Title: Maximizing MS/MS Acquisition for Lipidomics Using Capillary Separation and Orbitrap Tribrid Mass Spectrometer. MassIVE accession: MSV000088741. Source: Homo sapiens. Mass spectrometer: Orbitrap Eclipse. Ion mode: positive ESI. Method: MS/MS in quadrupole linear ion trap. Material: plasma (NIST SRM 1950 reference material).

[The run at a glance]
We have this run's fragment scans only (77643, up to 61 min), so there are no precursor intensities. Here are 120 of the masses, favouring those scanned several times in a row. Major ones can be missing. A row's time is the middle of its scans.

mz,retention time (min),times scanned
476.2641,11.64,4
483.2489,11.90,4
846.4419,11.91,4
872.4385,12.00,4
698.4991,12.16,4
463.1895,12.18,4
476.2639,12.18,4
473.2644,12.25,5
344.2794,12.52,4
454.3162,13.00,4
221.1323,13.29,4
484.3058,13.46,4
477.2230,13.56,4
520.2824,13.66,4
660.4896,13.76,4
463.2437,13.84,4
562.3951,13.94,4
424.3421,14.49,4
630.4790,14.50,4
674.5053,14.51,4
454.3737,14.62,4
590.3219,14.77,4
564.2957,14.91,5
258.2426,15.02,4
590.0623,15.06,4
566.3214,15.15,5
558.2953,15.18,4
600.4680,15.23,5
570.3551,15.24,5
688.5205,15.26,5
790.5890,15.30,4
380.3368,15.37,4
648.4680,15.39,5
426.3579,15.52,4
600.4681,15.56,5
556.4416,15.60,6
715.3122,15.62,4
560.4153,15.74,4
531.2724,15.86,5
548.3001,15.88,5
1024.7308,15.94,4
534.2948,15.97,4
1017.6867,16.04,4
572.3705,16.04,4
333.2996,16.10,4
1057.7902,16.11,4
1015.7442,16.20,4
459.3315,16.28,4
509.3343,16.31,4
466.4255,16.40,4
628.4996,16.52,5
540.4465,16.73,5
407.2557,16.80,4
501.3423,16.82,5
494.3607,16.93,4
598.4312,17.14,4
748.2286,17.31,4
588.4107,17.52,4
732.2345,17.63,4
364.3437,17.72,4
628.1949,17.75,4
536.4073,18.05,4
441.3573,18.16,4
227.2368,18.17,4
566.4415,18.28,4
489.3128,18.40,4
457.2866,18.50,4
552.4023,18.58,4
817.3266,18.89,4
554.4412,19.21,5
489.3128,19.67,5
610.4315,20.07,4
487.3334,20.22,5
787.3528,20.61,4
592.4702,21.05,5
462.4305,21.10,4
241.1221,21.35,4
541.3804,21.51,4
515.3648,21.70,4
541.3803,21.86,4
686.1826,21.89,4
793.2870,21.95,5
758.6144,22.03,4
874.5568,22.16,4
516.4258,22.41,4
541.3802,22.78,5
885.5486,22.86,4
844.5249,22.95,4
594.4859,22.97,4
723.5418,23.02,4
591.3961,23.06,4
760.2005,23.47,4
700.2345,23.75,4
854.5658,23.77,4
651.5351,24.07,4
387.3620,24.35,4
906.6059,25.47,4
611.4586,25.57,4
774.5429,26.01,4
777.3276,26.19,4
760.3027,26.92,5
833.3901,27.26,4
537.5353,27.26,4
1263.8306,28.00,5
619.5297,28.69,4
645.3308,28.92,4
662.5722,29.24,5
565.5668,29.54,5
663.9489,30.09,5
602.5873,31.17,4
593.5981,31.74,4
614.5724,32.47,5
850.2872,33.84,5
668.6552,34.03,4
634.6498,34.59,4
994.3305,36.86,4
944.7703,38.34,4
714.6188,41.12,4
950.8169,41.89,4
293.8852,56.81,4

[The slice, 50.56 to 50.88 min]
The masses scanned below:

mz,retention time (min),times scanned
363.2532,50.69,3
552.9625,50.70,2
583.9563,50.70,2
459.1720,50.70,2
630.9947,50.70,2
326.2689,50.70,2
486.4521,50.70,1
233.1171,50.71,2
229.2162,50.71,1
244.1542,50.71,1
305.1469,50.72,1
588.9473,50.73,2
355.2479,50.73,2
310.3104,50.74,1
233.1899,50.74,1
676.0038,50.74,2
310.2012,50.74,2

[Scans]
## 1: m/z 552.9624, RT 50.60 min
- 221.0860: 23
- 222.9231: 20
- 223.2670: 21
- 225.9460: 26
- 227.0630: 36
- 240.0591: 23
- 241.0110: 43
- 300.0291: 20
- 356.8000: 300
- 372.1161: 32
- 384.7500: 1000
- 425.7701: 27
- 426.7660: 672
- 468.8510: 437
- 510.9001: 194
Reads as inorganic or metal-containing ion. (p = 0.65)

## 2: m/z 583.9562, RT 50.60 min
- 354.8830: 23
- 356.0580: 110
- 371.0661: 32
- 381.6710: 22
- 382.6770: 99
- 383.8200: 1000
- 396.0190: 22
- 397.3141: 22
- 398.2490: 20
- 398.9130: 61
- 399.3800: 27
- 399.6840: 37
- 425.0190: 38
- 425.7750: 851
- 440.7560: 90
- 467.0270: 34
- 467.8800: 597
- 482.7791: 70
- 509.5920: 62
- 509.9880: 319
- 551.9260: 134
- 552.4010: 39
Reads as inorganic or metal-containing ion. (p = 0.65)

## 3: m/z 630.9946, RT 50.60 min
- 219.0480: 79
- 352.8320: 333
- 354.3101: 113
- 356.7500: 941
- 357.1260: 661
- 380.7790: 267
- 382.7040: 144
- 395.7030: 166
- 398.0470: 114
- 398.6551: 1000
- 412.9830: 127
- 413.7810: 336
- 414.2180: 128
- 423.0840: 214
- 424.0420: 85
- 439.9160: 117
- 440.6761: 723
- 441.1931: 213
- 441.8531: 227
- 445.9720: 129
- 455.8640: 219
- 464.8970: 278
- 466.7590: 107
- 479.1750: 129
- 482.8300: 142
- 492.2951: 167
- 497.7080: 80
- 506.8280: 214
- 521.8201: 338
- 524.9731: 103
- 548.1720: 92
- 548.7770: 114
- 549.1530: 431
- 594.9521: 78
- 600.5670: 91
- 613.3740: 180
Reads as inorganic or metal-containing ion. (p = 0.65)

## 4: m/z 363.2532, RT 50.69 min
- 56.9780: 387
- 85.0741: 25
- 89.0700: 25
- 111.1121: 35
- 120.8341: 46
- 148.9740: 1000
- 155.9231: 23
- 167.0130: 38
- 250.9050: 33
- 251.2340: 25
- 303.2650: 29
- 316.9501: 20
The ion is C22H35O4+. A better scan would help confirm this. Some main peaks are unassigned, so the spectrum may be mixed.

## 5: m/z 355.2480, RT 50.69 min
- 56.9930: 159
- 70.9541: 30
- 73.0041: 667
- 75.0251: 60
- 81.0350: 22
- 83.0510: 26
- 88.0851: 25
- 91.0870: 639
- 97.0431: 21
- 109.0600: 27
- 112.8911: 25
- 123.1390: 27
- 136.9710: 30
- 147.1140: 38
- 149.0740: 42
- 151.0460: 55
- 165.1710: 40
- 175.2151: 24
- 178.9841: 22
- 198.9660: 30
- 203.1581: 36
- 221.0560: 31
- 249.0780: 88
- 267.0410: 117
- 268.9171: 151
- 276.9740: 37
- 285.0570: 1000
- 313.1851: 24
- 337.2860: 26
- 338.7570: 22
Reads as siloxane background ion. A better scan would help confirm this. (p = 0.93)

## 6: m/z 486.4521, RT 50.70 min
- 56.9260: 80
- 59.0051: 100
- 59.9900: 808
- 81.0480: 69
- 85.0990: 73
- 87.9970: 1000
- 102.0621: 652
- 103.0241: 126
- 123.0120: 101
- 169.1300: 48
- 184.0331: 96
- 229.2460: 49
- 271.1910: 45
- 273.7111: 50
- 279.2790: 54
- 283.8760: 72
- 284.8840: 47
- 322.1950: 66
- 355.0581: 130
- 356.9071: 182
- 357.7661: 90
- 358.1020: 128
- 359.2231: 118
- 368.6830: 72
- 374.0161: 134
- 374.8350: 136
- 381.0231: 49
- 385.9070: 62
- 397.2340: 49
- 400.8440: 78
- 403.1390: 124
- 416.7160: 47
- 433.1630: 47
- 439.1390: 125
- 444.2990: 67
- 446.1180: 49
Best ion formula, uncertain: C29H60NO4+. A better scan would help confirm this. Some main peaks are unassigned, so the spectrum may be mixed.

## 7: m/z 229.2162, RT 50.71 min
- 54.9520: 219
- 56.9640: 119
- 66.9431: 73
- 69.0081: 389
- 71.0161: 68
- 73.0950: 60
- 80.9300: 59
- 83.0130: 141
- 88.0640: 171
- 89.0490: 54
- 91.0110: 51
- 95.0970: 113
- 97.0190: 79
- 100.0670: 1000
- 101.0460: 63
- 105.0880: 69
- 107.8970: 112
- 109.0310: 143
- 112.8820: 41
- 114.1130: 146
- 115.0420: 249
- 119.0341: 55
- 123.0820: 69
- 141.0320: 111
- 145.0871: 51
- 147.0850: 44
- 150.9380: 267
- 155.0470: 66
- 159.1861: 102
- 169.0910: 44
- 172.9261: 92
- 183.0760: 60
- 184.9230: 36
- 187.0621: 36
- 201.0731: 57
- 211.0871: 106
Best ion formula, uncertain: C14H29O2+. Some main peaks are unassigned, so the spectrum may be mixed.

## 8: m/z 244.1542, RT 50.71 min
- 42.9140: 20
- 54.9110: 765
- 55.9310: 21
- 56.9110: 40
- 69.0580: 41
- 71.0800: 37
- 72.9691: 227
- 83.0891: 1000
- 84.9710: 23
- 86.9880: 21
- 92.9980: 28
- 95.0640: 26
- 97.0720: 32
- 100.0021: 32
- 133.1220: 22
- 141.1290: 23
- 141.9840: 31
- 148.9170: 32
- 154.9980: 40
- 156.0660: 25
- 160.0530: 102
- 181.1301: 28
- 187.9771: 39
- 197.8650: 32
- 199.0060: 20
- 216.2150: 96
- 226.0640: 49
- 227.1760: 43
Best ion formula, uncertain: C12H22NO4+. Some main peaks are unassigned, so the spectrum may be mixed.

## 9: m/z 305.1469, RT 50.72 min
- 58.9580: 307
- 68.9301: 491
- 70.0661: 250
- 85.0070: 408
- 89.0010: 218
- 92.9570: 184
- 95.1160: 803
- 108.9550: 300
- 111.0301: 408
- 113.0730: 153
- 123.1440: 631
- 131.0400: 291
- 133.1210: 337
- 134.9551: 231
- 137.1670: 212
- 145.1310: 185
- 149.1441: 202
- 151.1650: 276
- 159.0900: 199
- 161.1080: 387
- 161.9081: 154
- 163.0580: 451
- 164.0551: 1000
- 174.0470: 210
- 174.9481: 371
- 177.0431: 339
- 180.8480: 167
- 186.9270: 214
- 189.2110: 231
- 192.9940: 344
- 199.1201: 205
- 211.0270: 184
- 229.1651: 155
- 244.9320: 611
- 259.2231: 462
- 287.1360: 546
Neutral losses: H2O to 287.1360. Best ion formula, uncertain: C14H22N2NaO4+. Another ion of the same compound would help confirm this. Some main peaks are unassigned, so the spectrum may be mixed.

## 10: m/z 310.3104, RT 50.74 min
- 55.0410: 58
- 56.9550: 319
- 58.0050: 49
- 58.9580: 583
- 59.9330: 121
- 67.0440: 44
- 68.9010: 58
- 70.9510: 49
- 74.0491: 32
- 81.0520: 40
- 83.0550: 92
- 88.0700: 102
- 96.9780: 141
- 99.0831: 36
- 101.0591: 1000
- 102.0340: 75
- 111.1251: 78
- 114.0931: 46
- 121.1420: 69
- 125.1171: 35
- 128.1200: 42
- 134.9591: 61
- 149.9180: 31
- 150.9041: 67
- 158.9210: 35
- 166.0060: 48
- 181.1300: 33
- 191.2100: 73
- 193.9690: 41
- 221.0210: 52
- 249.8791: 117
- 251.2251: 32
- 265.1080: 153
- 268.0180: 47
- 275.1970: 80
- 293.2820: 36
Not annotated.

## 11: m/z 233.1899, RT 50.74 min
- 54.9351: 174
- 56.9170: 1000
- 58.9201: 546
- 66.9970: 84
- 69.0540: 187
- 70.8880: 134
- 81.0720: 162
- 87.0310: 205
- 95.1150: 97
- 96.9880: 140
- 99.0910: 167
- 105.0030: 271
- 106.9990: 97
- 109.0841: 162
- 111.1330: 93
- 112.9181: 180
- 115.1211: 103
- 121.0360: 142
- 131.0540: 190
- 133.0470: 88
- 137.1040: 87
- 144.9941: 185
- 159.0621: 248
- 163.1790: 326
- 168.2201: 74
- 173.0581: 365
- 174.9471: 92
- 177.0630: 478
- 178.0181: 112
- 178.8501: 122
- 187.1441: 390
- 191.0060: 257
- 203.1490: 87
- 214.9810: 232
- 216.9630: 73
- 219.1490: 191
Best ion formula, uncertain: C16H25O+. Some main peaks are unassigned, so the spectrum may be mixed.

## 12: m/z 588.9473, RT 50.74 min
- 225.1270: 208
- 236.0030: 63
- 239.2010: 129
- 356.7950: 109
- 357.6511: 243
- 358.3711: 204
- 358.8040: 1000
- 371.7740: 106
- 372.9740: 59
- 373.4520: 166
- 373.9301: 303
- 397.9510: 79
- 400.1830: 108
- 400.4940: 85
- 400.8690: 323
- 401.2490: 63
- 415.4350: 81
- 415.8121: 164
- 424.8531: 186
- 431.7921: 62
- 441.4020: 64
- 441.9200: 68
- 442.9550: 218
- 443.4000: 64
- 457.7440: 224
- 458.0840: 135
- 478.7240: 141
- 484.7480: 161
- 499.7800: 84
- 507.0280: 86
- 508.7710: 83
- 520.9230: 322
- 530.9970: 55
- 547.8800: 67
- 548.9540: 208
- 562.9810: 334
Reads as inorganic or metal-containing ion. (p = 0.65)

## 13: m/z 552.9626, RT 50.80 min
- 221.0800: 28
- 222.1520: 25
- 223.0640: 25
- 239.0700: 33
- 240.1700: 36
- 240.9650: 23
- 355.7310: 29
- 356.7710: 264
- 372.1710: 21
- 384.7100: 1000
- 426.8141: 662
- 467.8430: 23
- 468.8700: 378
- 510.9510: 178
Reads as inorganic or metal-containing ion. (p = 0.65)

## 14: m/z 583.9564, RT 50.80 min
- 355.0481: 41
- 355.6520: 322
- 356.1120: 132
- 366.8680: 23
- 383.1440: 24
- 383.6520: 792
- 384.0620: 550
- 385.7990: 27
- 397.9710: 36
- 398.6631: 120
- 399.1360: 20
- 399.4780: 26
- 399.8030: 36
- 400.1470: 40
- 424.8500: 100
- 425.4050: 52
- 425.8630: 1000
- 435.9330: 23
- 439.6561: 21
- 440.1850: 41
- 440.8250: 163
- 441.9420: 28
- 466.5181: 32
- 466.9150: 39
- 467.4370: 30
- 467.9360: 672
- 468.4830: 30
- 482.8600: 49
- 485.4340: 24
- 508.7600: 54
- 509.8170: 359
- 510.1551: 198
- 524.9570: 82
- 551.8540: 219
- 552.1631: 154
Reads as inorganic or metal-containing ion. (p = 0.65)

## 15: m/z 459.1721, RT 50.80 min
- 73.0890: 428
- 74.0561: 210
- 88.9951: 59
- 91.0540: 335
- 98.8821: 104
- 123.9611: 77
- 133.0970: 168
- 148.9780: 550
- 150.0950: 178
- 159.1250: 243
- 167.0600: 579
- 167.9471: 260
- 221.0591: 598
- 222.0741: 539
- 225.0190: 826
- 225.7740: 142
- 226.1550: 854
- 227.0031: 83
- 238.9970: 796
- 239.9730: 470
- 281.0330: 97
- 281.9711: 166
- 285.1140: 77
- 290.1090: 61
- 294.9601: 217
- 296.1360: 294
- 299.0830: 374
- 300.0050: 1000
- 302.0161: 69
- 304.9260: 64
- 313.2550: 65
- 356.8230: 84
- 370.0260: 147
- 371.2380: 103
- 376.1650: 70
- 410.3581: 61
No annotation.

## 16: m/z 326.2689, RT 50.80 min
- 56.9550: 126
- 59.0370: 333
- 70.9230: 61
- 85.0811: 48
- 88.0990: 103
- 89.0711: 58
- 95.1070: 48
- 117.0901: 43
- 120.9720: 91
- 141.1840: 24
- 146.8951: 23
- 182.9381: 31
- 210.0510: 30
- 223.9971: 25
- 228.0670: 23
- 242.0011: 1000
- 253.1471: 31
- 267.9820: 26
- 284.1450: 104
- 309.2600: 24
Best ion formula, uncertain: C19H36NO3+. A better scan would help confirm this. Some main peaks are unassigned, so the spectrum may be mixed.

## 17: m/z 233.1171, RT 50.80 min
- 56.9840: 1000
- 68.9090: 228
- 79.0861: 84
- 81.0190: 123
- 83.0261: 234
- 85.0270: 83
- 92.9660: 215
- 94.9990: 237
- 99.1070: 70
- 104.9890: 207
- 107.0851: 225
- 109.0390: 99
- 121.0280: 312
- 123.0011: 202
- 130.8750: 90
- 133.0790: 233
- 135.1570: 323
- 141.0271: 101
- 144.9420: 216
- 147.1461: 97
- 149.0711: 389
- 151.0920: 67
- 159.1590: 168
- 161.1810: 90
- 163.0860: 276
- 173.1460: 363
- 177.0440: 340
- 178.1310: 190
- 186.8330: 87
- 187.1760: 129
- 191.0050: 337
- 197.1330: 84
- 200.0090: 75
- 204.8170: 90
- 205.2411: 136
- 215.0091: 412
Not annotated.

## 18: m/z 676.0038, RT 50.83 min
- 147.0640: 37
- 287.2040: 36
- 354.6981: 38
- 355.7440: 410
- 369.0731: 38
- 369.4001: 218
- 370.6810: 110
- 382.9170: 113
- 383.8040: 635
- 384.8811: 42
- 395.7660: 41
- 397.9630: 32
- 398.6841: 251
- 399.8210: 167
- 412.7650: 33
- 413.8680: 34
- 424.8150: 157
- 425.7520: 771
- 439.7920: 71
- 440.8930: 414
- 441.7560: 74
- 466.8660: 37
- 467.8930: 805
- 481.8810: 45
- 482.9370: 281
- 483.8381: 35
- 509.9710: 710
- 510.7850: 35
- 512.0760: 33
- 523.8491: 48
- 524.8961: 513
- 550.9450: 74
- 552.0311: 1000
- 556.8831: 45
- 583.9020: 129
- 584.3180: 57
Reads as inorganic or metal-containing ion. (p = 0.65)

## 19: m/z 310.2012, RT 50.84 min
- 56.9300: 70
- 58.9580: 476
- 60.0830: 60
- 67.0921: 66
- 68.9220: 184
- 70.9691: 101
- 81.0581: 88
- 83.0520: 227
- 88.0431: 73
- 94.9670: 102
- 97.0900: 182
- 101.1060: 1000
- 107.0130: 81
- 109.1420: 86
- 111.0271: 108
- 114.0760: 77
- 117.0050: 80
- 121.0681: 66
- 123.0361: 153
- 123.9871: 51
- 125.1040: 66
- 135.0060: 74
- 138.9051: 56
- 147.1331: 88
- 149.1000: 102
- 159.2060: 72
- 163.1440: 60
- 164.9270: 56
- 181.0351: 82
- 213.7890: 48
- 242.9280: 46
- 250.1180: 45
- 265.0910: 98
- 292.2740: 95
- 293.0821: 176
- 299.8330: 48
Best ion formula, uncertain: C17H28NO4+. A better scan would help confirm this. Some main peaks are unassigned, so the spectrum may be mixed.

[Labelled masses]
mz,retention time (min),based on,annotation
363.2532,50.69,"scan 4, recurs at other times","probably C22H35O4+ (the spectrum may be mixed) (perhaps background, or a peak's tail)"
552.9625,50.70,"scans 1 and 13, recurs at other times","probably an inorganic or metal-containing ion (perhaps background, or a peak's tail)"
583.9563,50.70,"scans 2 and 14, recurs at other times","probably an inorganic or metal-containing ion (perhaps background, or a peak's tail)"
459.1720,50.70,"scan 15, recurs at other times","unassigned (perhaps background, or a peak's tail)"
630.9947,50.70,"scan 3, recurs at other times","probably an inorganic or metal-containing ion (perhaps background, or a peak's tail)"
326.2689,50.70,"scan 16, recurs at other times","tentatively C19H36NO3+ (the spectrum may be mixed) (perhaps background, or a peak's tail)"
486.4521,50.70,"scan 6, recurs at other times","tentatively C29H60NO4+ (the spectrum may be mixed) (perhaps background, or a peak's tail)"
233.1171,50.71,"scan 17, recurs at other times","unassigned (perhaps background, or a peak's tail)"
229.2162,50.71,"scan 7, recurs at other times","tentatively C14H29O2+ (the spectrum may be mixed) (perhaps background, or a peak's tail)"
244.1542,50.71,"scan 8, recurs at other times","tentatively C12H22NO4+ (the spectrum may be mixed) (perhaps background, or a peak's tail)"
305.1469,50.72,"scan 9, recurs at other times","tentatively C14H22N2NaO4+ (the spectrum may be mixed) (perhaps background, or a peak's tail)"
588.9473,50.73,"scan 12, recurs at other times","probably an inorganic or metal-containing ion (perhaps background, or a peak's tail)"
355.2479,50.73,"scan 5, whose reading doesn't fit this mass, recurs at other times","unassigned (perhaps background, or a peak's tail)"
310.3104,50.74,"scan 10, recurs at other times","unassigned (perhaps background, or a peak's tail)"
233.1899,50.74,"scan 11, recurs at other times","tentatively C16H25O+ (the spectrum may be mixed) (perhaps background, or a peak's tail)"
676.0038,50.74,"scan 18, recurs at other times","probably an inorganic or metal-containing ion (perhaps background, or a peak's tail)"
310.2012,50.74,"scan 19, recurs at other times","tentatively C17H28NO4+ (the spectrum may be mixed) (perhaps background, or a peak's tail)"